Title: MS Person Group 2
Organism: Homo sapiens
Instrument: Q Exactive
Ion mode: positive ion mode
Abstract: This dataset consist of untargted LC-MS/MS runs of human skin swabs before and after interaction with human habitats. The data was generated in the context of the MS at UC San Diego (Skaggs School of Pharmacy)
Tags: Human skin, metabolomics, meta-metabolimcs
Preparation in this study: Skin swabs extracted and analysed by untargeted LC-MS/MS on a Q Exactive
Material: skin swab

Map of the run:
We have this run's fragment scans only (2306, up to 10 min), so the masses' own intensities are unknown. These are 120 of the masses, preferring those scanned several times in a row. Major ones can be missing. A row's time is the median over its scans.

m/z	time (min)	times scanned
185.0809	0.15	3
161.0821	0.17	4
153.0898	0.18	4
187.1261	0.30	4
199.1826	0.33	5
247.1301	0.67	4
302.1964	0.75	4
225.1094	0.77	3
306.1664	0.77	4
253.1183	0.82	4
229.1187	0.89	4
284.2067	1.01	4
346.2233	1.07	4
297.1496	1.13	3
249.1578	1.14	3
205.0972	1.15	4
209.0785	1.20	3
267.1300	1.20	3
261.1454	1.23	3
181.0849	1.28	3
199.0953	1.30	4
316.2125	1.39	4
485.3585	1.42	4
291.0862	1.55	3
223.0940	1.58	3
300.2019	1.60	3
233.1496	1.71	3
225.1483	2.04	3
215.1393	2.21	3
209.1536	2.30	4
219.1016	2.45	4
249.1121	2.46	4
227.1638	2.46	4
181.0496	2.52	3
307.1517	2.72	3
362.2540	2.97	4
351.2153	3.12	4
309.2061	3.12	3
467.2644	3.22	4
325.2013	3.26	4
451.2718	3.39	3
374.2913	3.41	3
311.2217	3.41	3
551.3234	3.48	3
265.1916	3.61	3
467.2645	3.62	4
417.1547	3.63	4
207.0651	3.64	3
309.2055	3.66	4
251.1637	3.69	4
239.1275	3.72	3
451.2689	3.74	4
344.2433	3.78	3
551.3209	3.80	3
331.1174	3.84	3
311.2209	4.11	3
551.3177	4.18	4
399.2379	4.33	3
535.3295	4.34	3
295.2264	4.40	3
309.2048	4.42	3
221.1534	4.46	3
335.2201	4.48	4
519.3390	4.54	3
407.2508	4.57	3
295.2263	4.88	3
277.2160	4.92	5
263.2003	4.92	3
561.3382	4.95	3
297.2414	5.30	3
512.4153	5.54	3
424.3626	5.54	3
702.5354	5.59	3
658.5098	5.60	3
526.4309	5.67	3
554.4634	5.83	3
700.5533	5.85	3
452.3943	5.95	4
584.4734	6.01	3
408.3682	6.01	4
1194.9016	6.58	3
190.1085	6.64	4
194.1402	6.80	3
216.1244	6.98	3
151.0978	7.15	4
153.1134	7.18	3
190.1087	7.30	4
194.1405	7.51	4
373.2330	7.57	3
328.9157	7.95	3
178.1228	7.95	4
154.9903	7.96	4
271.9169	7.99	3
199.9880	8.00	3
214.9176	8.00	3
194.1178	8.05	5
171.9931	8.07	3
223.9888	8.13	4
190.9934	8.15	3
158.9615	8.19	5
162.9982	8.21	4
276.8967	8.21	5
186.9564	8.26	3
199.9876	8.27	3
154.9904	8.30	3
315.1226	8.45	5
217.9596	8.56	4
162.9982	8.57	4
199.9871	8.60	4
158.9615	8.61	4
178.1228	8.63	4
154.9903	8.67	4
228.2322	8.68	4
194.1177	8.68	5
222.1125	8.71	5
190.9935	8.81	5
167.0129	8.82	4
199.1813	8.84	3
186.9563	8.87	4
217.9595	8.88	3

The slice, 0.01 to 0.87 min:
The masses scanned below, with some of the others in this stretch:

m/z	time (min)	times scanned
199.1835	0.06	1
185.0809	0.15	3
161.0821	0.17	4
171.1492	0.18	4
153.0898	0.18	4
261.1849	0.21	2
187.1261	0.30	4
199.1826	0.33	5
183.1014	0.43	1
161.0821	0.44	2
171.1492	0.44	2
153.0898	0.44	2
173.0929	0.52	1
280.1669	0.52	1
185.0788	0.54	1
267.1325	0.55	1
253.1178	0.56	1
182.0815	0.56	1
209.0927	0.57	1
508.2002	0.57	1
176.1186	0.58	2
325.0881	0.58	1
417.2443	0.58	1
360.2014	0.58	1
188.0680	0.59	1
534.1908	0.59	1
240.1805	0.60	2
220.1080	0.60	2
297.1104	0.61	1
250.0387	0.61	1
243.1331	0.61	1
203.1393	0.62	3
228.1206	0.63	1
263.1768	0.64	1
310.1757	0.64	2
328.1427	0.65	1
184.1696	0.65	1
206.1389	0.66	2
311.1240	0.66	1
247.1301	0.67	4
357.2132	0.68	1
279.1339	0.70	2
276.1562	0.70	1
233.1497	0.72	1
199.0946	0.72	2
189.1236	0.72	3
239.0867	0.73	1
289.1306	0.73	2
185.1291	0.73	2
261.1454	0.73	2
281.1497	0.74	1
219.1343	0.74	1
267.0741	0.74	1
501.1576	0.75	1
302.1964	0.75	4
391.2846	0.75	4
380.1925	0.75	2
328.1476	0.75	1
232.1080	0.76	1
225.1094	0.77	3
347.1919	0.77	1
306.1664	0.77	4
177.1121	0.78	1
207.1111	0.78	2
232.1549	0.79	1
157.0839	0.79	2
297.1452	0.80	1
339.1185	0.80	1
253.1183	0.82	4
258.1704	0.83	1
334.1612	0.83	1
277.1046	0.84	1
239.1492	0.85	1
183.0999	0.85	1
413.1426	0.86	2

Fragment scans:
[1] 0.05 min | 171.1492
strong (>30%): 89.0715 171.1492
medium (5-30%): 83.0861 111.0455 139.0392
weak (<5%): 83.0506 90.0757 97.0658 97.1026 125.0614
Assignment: Peaks explained: 97.0658 C6H9O+, 89.0715 C3H9N2O+, 83.0861 C6H11+. C9H19N2O+; most likely C9H18N2O as [M+H]+. No structure assigned.
Candidates for C9H18N2O [M+H]+, with the chance of each: 3-Cyclohexyl-1,1-dimethylurea, CN(C)C(=O)NC1CCCCC1, p=25% | 1-Cyclohexyl-3-ethylurea, CCNC(=O)NC1CCCCC1, p=5% | other, p=70%

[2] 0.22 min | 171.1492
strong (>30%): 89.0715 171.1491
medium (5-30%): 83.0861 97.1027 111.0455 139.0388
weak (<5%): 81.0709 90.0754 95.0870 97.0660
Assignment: Assigned ions: 89.0715 C3H9N2O+, 83.0861 C6H11+. C9H19N2O+; most likely C9H18N2O as [M+H]+. No structure assigned.
Candidates for C9H18N2O [M+H]+, with the chance of each: 3-Cyclohexyl-1,1-dimethylurea, CN(C)C(=O)NC1CCCCC1, p=25% | 1-Cyclohexyl-3-ethylurea, CCNC(=O)NC1CCCCC1, p=5% | other, p=70%

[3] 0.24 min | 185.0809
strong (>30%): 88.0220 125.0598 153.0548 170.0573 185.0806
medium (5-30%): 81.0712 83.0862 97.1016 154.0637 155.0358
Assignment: Assigned product ions: 153.0548 C8H9O3+, 125.0598 C7H9O2+, 97.1016 C7H13+, 83.0862 C6H11+. C9H13O4+; most likely C9H12O4 as [M+H]+. No structure assigned. Likely class: Phenols.

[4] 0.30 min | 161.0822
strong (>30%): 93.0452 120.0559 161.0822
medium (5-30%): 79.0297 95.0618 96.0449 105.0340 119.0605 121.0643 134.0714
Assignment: Assigned ions: 120.0559 C6H6N3+, 119.0605 C7H7N2+, 93.0452 C5H5N2+. Composition C8H9N4+; not identified further.

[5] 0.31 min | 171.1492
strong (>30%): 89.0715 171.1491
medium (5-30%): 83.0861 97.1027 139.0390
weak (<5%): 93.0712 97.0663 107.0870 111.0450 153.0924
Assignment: Fragment formulas: 89.0715 C3H9N2O+, 83.0861 C6H11+. C9H19N2O+; most likely C9H18N2O as [M+H]+. No structure assigned.
Candidates for C9H18N2O [M+H]+, with the chance of each: 3-Cyclohexyl-1,1-dimethylurea, CN(C)C(=O)NC1CCCCC1, p=25% | 1-Cyclohexyl-3-ethylurea, CCNC(=O)NC1CCCCC1, p=5% | other, p=70%

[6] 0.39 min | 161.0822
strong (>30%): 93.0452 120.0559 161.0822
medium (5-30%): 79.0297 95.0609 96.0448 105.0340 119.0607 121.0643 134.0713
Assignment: Peaks explained: 120.0559 C6H6N3+, 93.0452 C5H5N2+. Composition C8H9N4+; not identified further.

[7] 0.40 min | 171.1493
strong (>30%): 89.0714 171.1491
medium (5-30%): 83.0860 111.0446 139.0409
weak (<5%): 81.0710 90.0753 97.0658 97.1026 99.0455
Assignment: Fragment formulas: 89.0714 C3H9N2O+, 83.0860 C6H11+. C9H19N2O+; most likely C9H18N2O as [M+H]+. No structure assigned.
Candidates for C9H18N2O [M+H]+, with the chance of each: 3-Cyclohexyl-1,1-dimethylurea, CN(C)C(=O)NC1CCCCC1, p=25% | 1-Cyclohexyl-3-ethylurea, CCNC(=O)NC1CCCCC1, p=5% | other, p=70%

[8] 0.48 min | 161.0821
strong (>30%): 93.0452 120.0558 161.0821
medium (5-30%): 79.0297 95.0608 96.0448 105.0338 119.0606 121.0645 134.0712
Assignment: Fragments: 120.0558 C6H6N3+, 95.0608 C5H7N2+, 93.0452 C5H5N2+. Composition C8H9N4+; not identified further.

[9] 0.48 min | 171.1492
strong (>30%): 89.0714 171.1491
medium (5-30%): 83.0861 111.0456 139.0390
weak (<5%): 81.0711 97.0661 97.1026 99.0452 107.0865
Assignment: Peaks explained: 107.0865 C8H11+, 89.0714 C3H9N2O+, 83.0861 C6H11+. C9H19N2O+; most likely C9H18N2O as [M+H]+. No structure assigned.
Candidates for C9H18N2O [M+H]+, with the chance of each: 3-Cyclohexyl-1,1-dimethylurea, CN(C)C(=O)NC1CCCCC1, p=25% | 1-Cyclohexyl-3-ethylurea, CCNC(=O)NC1CCCCC1, p=5% | other, p=70%

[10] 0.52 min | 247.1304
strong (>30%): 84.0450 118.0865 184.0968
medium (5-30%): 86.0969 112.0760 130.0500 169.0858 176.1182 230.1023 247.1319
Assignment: Fragment formulas: 118.0865 C5H12NO2+, 84.0450 C4H6NO+. C10H19N2O5+ fits the precursor's mass; [M+H]+ of C10H18N2O5. Structure not assigned.

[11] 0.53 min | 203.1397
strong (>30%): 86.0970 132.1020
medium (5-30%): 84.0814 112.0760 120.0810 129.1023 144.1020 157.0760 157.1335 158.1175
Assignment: Peaks explained: 158.1175 C8H16NO2+, 157.1335 C8H17N2O+, 132.1020 C6H14NO2+, 120.0810 C8H10N+, 86.0970 C5H12N+, 84.0814 C5H10N+. C9H19N2O3+; most likely C9H18N2O3 as [M+H]+. No structure assigned. Likely class: Carboxylic acids and derivatives.
Candidates for C9H18N2O3 [M+H]+, with the chance of each: Ala-Ile, CCC(C)C(NC(=O)C(C)N)C(=O)O, p=7% | Ala-Leu, CC(C)CC(NC(=O)C(C)N)C(=O)O, p=4% | other, p=89%

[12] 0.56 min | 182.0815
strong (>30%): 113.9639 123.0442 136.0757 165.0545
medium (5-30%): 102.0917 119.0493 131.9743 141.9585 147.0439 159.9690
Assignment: Composition C9H12NO3+; not identified further.

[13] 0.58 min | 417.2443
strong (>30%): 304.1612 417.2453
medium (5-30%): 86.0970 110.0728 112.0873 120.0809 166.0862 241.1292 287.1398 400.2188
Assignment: Peaks explained: 304.1612 C11H22N5O5+, 241.1292 C10H17N4O3+, 120.0809 C8H10N+. C17H33N6O6+; most likely C17H32N6O6 as [M+H]+. No structure assigned.

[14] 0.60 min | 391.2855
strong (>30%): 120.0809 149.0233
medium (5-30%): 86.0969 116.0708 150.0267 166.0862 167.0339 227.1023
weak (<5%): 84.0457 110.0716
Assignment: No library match. No formula scored well. Small ions: 120.0809 C8H10N+, 116.0708 C5H10NO2+, 86.0969 C5H12N+. Commonly read as 120.0809 (phenylalanine immonium), though other structures fit.

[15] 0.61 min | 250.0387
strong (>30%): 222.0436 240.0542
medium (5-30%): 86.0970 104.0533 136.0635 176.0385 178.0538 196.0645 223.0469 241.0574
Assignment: Reads as calcium adduct ion (CaC10H12NO4+).

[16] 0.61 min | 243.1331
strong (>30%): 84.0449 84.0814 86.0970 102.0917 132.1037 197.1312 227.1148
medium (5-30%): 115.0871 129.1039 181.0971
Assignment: Composition C11H19N2O4+; not identified further. Likely class: Carboxylic acids and derivatives.
Candidates for C11H18N2O4 [M+H]+, with the chance of each: Pyroglutamylleucine, CC(C)CC(NC(=O)C1CCC(=O)N1)C(=O)O, p=14% | PyroglutamylIsoleucine, CCC(C)C(NC(=O)C1CCC(=O)N1)C(=O)O, p=4% | 2-[(5-oxopyrrolidine-2-carbonyl)amino]hexanoic acid, CCCCC(NC(=O)C1CCC(=O)N1)C(=O)O, p=4% | other, p=78%

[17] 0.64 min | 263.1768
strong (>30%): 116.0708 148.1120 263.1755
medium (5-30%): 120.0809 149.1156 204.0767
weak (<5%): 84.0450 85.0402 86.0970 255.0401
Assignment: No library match. No formula scored well. Small ions: 148.1120 C10H14N+, 120.0809 C8H10N+, 116.0708 C5H10NO2+.

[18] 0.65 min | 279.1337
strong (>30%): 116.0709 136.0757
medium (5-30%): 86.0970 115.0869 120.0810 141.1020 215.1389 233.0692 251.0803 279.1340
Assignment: Assigned product ions: 136.0757 C8H10NO+, 120.0810 C8H10N+, 116.0709 C5H10NO2+, 115.0869 C5H11N2O+. Tentatively tyrosyl-proline, NC(Cc1ccc(O)cc1)C(=O)N1CCCC1C(=O)O or a related isomer (C14H18N2O4, [M+H]+). Likely class: Carboxylic acids and derivatives.
Candidates for C14H18N2O4 [M+H]+, with the chance of each: tyrosyl-proline, NC(Cc1ccc(O)cc1)C(=O)N1CCCC1C(=O)O, p=27% | NC(Cc1ccc(O)cc1)C(=O)OC(=O)C1CCCN1, p=6% | prolyltyrosine, O=C(O)C(Cc1ccc(O)cc1)NC(=O)C1CCCN1, p=3% | other, p=64%

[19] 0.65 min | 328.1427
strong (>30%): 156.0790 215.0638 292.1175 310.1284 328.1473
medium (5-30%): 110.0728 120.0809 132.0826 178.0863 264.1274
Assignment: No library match. No formula scored well. Precursor loses CH2O2 + H2O to 264.1274. Small ions: 120.0809 C8H10N+. Commonly read as 120.0809 (phenylalanine immonium), though other structures fit.

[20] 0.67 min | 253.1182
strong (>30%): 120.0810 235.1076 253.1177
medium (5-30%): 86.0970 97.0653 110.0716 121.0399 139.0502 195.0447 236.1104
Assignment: Assigned product ions: 235.1076 C12H15N2O3+, 139.0502 C6H7N2O2+, 120.0810 C8H10N+. Best ion formula, uncertain: C12H17N2O4+.

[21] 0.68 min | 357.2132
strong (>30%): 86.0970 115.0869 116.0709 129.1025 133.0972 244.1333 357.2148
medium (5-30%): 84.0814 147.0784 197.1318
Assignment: Assigned ions: 115.0869 C5H11N2O+, 86.0970 C5H12N+. C16H29N4O5+; most likely C16H28N4O5 as [M+H]+. No structure assigned.

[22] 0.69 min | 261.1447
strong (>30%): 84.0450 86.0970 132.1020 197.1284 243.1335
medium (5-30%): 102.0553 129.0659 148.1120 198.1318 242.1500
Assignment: Peaks explained: 243.1335 C11H19N2O4+, 197.1284 C10H17N2O2+, 132.1020 C6H14NO2+, 86.0970 C5H12N+. C11H21N2O5+; most likely C11H20N2O5 as [M+H]+. No structure assigned. Likely class: Carboxylic acids and derivatives.
Candidates for C11H20N2O5 [M+H]+, with the chance of each: glutamylisoleucine, CCC(C)C(NC(=O)C(N)CCC(=O)O)C(=O)O, p=43% | Glu-Leu, CC(C)CC(NC(=O)C(N)CCC(=O)O)C(=O)O, p=3% | gamma-Glu-Ile, CCC(C)C(NC(=O)CCC(N)C(=O)O)C(=O)O, p=3% | other, p=51%

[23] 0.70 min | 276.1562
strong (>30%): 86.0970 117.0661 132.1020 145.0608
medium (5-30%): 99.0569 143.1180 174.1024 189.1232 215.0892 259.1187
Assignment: Fragment formulas: 145.0608 C5H9N2O3+, 132.1020 C6H14NO2+, 86.0970 C5H12N+. C11H22N3O5+; most likely C11H21N3O5 as [M+H]+. No structure assigned. Likely class: Carboxylic acids and derivatives.

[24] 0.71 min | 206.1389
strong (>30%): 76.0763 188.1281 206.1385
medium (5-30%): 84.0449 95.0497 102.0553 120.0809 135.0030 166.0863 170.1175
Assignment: The precursor loses H2O (water) to 188.1281. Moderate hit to Dexpanthenol, CC(C)(CO)C(O)C(=O)NCCCO; C9H19NO4 as [M+H]+. The formula is firmer than the structure. (Fatty Acyls)

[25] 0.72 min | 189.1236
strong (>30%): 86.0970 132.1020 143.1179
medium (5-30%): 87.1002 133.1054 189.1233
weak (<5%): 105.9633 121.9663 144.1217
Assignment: Composition C8H17N2O3+; not identified further. Likely class: Carboxylic acids and derivatives.

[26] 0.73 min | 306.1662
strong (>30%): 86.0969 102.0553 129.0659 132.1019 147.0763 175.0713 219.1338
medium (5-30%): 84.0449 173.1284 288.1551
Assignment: Assigned product ions: 175.0713 C6H11N2O4+, 147.0763 C5H11N2O3+, 132.1019 C6H14NO2+, 86.0969 C5H12N+. C12H24N3O6+; most likely C12H23N3O6 as [M+H]+. No structure assigned. Likely class: Polypeptides.
Candidates for C12H23N3O6 [M+H]+, with the chance of each: Ser-Ser-Leu, CC(C)CC(NC(=O)C(CO)NC(=O)C(N)CO)C(=O)O, p=49% | Ser-Ser-Ile, CCC(C)C(NC(=O)C(CO)NC(=O)C(N)CO)C(=O)O, p=10% | other, p=41%

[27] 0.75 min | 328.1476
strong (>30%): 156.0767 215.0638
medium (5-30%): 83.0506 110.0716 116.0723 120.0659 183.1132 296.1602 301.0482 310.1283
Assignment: Comes out with scan 26, and together they fit one molecule, C12H23N3O6, as [M+H]+ there and [M+Na]+ here. Going by this scan only: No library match. No formula scored well. Small ions: 156.0767 C6H10N3O2+, 120.0659 C4H10NO3+.

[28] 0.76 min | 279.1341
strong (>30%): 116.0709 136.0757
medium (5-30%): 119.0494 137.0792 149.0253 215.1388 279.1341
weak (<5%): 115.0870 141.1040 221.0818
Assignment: Marker ions: 136.0757 tyrosine immonium. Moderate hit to tyrosyl-proline, NC(Cc1ccc(O)cc1)C(=O)N1CCCC1C(=O)O; C14H18N2O4 as [M+H]+. The formula is firmer than the structure. Belongs to Organic acids and derivatives / Carboxylic acids and derivatives.

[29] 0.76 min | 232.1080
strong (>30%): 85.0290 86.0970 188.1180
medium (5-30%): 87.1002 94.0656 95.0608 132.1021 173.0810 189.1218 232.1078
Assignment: Best ion formula, uncertain: C12H14N3O2+. This spectrum alone may not be enough to confirm it.

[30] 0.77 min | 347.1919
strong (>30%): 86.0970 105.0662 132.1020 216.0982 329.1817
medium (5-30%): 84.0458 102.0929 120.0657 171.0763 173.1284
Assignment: Fragments: 216.0982 C8H14N3O4+, 86.0970 C5H12N+. C14H27N4O6+; most likely C14H26N4O6 as [M+H]+. No structure assigned.

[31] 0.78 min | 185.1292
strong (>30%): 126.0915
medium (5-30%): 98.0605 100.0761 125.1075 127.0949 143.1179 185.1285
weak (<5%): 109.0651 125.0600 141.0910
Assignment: Fragment formulas: 143.1179 C7H15N2O+, 126.0915 C7H12NO+, 125.1075 C7H13N2+, 109.0651 C7H9O+, 100.0761 C5H10NO+, 98.0605 C5H8NO+. C9H17N2O2+; most likely C9H16N2O2 as [M+H]+. No structure assigned.
Candidates for C9H16N2O2 [M+H]+, with the chance of each: N-[3-(2-oxopyrrolidin-1-yl)propyl]acetamide, CC(=O)NCCCN1CCCC1=O, p=47% | other, p=53%

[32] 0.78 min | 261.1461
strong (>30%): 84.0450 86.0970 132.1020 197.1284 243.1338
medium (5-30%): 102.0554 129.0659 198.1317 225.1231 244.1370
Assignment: Fragments: 197.1284 C10H17N2O2+, 132.1020 C6H14NO2+, 86.0970 C5H12N+. Tentatively Glu-Leu, CC(C)CC(NC(=O)C(N)CCC(=O)O)C(=O)O or a related isomer (C11H20N2O5, [M+H]+). Likely class: Carboxylic acids and derivatives.
Candidates for C11H20N2O5 [M+H]+, with the chance of each: Glu-Leu, CC(C)CC(NC(=O)C(N)CCC(=O)O)C(=O)O, p=41% | other, p=59%

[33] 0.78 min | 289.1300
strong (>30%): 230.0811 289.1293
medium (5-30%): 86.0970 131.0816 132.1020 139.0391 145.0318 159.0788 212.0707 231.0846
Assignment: Fragment formulas: 230.0811 C13H12NO3+, 131.0816 C5H11N2O2+, 86.0970 C5H12N+. Composition C14H17N4O3+; not identified further.

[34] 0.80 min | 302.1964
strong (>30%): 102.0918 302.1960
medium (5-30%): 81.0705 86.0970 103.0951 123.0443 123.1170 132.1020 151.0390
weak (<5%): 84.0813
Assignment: Assigned ions: 123.1170 C9H15+, 102.0918 C5H12NO+, 86.0970 C5H12N+. [M+H]+ of C15H27NO5; best candidate, uncertain: CC1(C)CC(OC(=O)CCC(=O)O)CC(C)(C)N1CCO.
Candidates for C15H27NO5 [M+H]+, with the chance of each: CC1(C)CC(OC(=O)CCC(=O)O)CC(C)(C)N1CCO, p=62% | CC1(C)CC(O)CC(C)(C)N1CCOC(=O)CCC(=O)O, p=5% | CCON1C(C)(C)CC(OC(=O)CCC(=O)O)CC1(C)C, p=4% | CC(O)N1C(C)(C)CC(OC(=O)CCC(=O)O)CC1(C)C, p=3% | other, p=26%

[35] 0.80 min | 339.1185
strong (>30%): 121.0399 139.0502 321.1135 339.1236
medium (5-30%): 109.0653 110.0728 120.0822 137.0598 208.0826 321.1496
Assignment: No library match. No formula scored well. Small ions: 139.0502 C6H7N2O2+, 109.0653 C7H9O+.

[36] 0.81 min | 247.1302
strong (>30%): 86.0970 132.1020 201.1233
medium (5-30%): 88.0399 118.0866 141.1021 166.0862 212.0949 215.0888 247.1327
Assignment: Peaks explained: 132.1020 C6H14NO2+, 86.0970 C5H12N+. C10H19N2O5+; most likely C10H18N2O5 as [M+H]+. No structure assigned. Likely class: Carboxylic acids and derivatives.

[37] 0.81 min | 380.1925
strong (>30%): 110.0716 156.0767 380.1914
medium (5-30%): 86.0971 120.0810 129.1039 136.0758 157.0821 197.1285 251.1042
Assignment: Fragment formulas: 156.0767 C6H10N3O2+, 110.0716 C5H8N3+. Best ion formula, uncertain: C17H26N5O5+.
Candidates for C17H25N5O5 [M+H]+, with the chance of each: CCC(C)C(NC(=O)C1CCC(=O)N1)C(=O)NC(Cc1cnc[nH]1)C(=O)O (in silico), p=12% | other, p=88%

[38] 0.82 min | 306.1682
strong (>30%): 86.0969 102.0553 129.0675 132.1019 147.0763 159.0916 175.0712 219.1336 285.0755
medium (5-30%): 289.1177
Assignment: Peaks explained: 175.0712 C6H11N2O4+, 147.0763 C5H11N2O3+, 86.0969 C5H12N+. C12H24N3O6+; most likely C12H23N3O6 as [M+H]+. No structure assigned. Likely class: Polypeptides.
Candidates for C12H23N3O6 [M+H]+, with the chance of each: Ser-Ser-Leu, CC(C)CC(NC(=O)C(CO)NC(=O)C(N)CO)C(=O)O, p=14% | Ser-Ser-Ile, CCC(C)C(NC(=O)C(CO)NC(=O)C(N)CO)C(=O)O, p=7% | other, p=79%

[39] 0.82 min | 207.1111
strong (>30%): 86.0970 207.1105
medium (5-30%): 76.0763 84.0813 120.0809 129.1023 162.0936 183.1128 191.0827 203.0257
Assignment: Appears at about the same time as scan 31, and together they fit one molecule, C9H16N2O2, as [M+H]+ there and [M+Na]+ here. The ion is then C9H16N2NaO2+.

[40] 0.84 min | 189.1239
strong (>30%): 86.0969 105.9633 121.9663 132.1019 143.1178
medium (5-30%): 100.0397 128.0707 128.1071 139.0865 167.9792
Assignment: Peaks explained: 143.1178 C7H15N2O+, 132.1019 C6H14NO2+, 86.0969 C5H12N+. C8H17N2O3+; most likely C8H16N2O3 as [M+H]+. No structure assigned. Likely class: Carboxylic acids and derivatives.
Candidates for C8H16N2O3 [M+H]+, with the chance of each: Gly-Leu, CC(C)CC(NC(=O)CN)C(=O)O, p=26% | Gly-Ile, CCC(C)C(NC(=O)CN)C(=O)O, p=4% | other, p=70%

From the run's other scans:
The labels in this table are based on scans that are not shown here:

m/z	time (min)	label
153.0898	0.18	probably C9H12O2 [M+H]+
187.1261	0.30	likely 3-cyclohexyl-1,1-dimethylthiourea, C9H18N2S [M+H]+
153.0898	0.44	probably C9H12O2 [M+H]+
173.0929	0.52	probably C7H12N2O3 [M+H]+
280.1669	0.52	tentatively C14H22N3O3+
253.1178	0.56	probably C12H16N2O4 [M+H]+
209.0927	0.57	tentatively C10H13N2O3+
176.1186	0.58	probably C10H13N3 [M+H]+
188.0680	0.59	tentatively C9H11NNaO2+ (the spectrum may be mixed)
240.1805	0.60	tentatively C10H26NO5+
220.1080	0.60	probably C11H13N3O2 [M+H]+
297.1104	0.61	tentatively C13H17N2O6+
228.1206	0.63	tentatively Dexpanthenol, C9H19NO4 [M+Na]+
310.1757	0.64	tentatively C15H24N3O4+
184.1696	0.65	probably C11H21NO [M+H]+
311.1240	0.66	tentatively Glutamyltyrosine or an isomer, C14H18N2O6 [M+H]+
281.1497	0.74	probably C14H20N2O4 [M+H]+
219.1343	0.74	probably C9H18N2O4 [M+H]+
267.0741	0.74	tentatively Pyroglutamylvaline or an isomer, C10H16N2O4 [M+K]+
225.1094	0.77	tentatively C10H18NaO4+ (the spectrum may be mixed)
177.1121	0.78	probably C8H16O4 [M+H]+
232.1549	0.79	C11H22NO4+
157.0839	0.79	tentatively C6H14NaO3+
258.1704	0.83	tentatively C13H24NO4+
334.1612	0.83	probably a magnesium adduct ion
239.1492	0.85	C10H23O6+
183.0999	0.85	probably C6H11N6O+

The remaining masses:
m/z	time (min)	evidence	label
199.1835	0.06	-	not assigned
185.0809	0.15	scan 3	probably C9H12O4 [M+H]+
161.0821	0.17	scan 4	C8H9N4+
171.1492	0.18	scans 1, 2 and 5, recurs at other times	probably C9H18N2O [M+H]+ (perhaps background, or a peak's tail)
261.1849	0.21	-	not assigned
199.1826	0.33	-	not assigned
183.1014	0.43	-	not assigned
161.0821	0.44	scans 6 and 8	C8H9N4+
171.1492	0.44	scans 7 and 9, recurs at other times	probably C9H18N2O [M+H]+ (perhaps background, or a peak's tail)
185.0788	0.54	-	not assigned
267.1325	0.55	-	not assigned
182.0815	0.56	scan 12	C9H12NO3+
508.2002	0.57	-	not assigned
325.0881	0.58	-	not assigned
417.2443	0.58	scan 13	probably C17H32N6O6 [M+H]+
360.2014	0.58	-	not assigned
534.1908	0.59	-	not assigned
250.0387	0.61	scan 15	probably a calcium adduct ion
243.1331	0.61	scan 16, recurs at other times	C11H19N2O4+ (perhaps background, or a peak's tail)
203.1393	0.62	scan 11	probably C9H18N2O3 [M+H]+
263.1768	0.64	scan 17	not assigned
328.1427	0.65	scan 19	not assigned
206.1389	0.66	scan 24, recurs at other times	tentatively Dexpanthenol or an isomer, C9H19NO4 [M+H]+ (perhaps background, or a peak's tail)
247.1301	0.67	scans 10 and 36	probably C10H18N2O5 [M+H]+
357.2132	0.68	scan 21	probably C16H28N4O5 [M+H]+
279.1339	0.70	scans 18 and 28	tentatively tyrosyl-proline or an isomer, C14H18N2O4 [M+H]+
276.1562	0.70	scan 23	probably C11H21N3O5 [M+H]+
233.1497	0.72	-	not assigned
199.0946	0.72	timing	probably [M+Na]+ of the molecule that gives 177.1121 (C8H16O4)
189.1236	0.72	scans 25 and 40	probably C8H16N2O3 [M+H]+
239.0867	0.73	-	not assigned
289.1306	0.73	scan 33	C14H17N4O3+
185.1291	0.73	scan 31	probably C9H16N2O2 [M+H]+
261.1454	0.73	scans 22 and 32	tentatively Glu-Leu or an isomer, C11H20N2O5 [M+H]+
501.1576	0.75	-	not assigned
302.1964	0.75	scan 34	tentatively CC1(C)CC(OC(=O)CCC(=O)O)CC(C)(C)N1CCO, C15H27NO5 [M+H]+, usually a lab contaminant
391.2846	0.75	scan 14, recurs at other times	not assigned (perhaps background, or a peak's tail)
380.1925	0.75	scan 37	tentatively C17H26N5O5+
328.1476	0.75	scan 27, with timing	probably [M+Na]+ of the molecule that gives 306.1664 (C12H23N3O6)
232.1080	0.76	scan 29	tentatively C12H14N3O2+
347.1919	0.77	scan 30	probably C14H26N4O6 [M+H]+
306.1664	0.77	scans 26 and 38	probably C12H23N3O6 [M+H]+
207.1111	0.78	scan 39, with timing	probably [M+Na]+ of the molecule that gives 185.1291 (C9H16N2O2)
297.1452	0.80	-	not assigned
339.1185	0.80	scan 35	not assigned
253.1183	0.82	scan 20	tentatively C12H17N2O4+
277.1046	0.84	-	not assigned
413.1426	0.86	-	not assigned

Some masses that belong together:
- At 0.73 min, 2 masses probably come from one molecule, C9H16N2O2: 185.1291 [M+H]+ and 207.1111 [M+Na]+.
- At 0.77 min, 2 masses probably come from one molecule, C12H23N3O6: 306.1664 [M+H]+ and 328.1476 [M+Na]+.
- At 0.78 min, 2 masses probably come from one molecule, C8H16O4: 177.1121 [M+H]+ and 199.0946 [M+Na]+.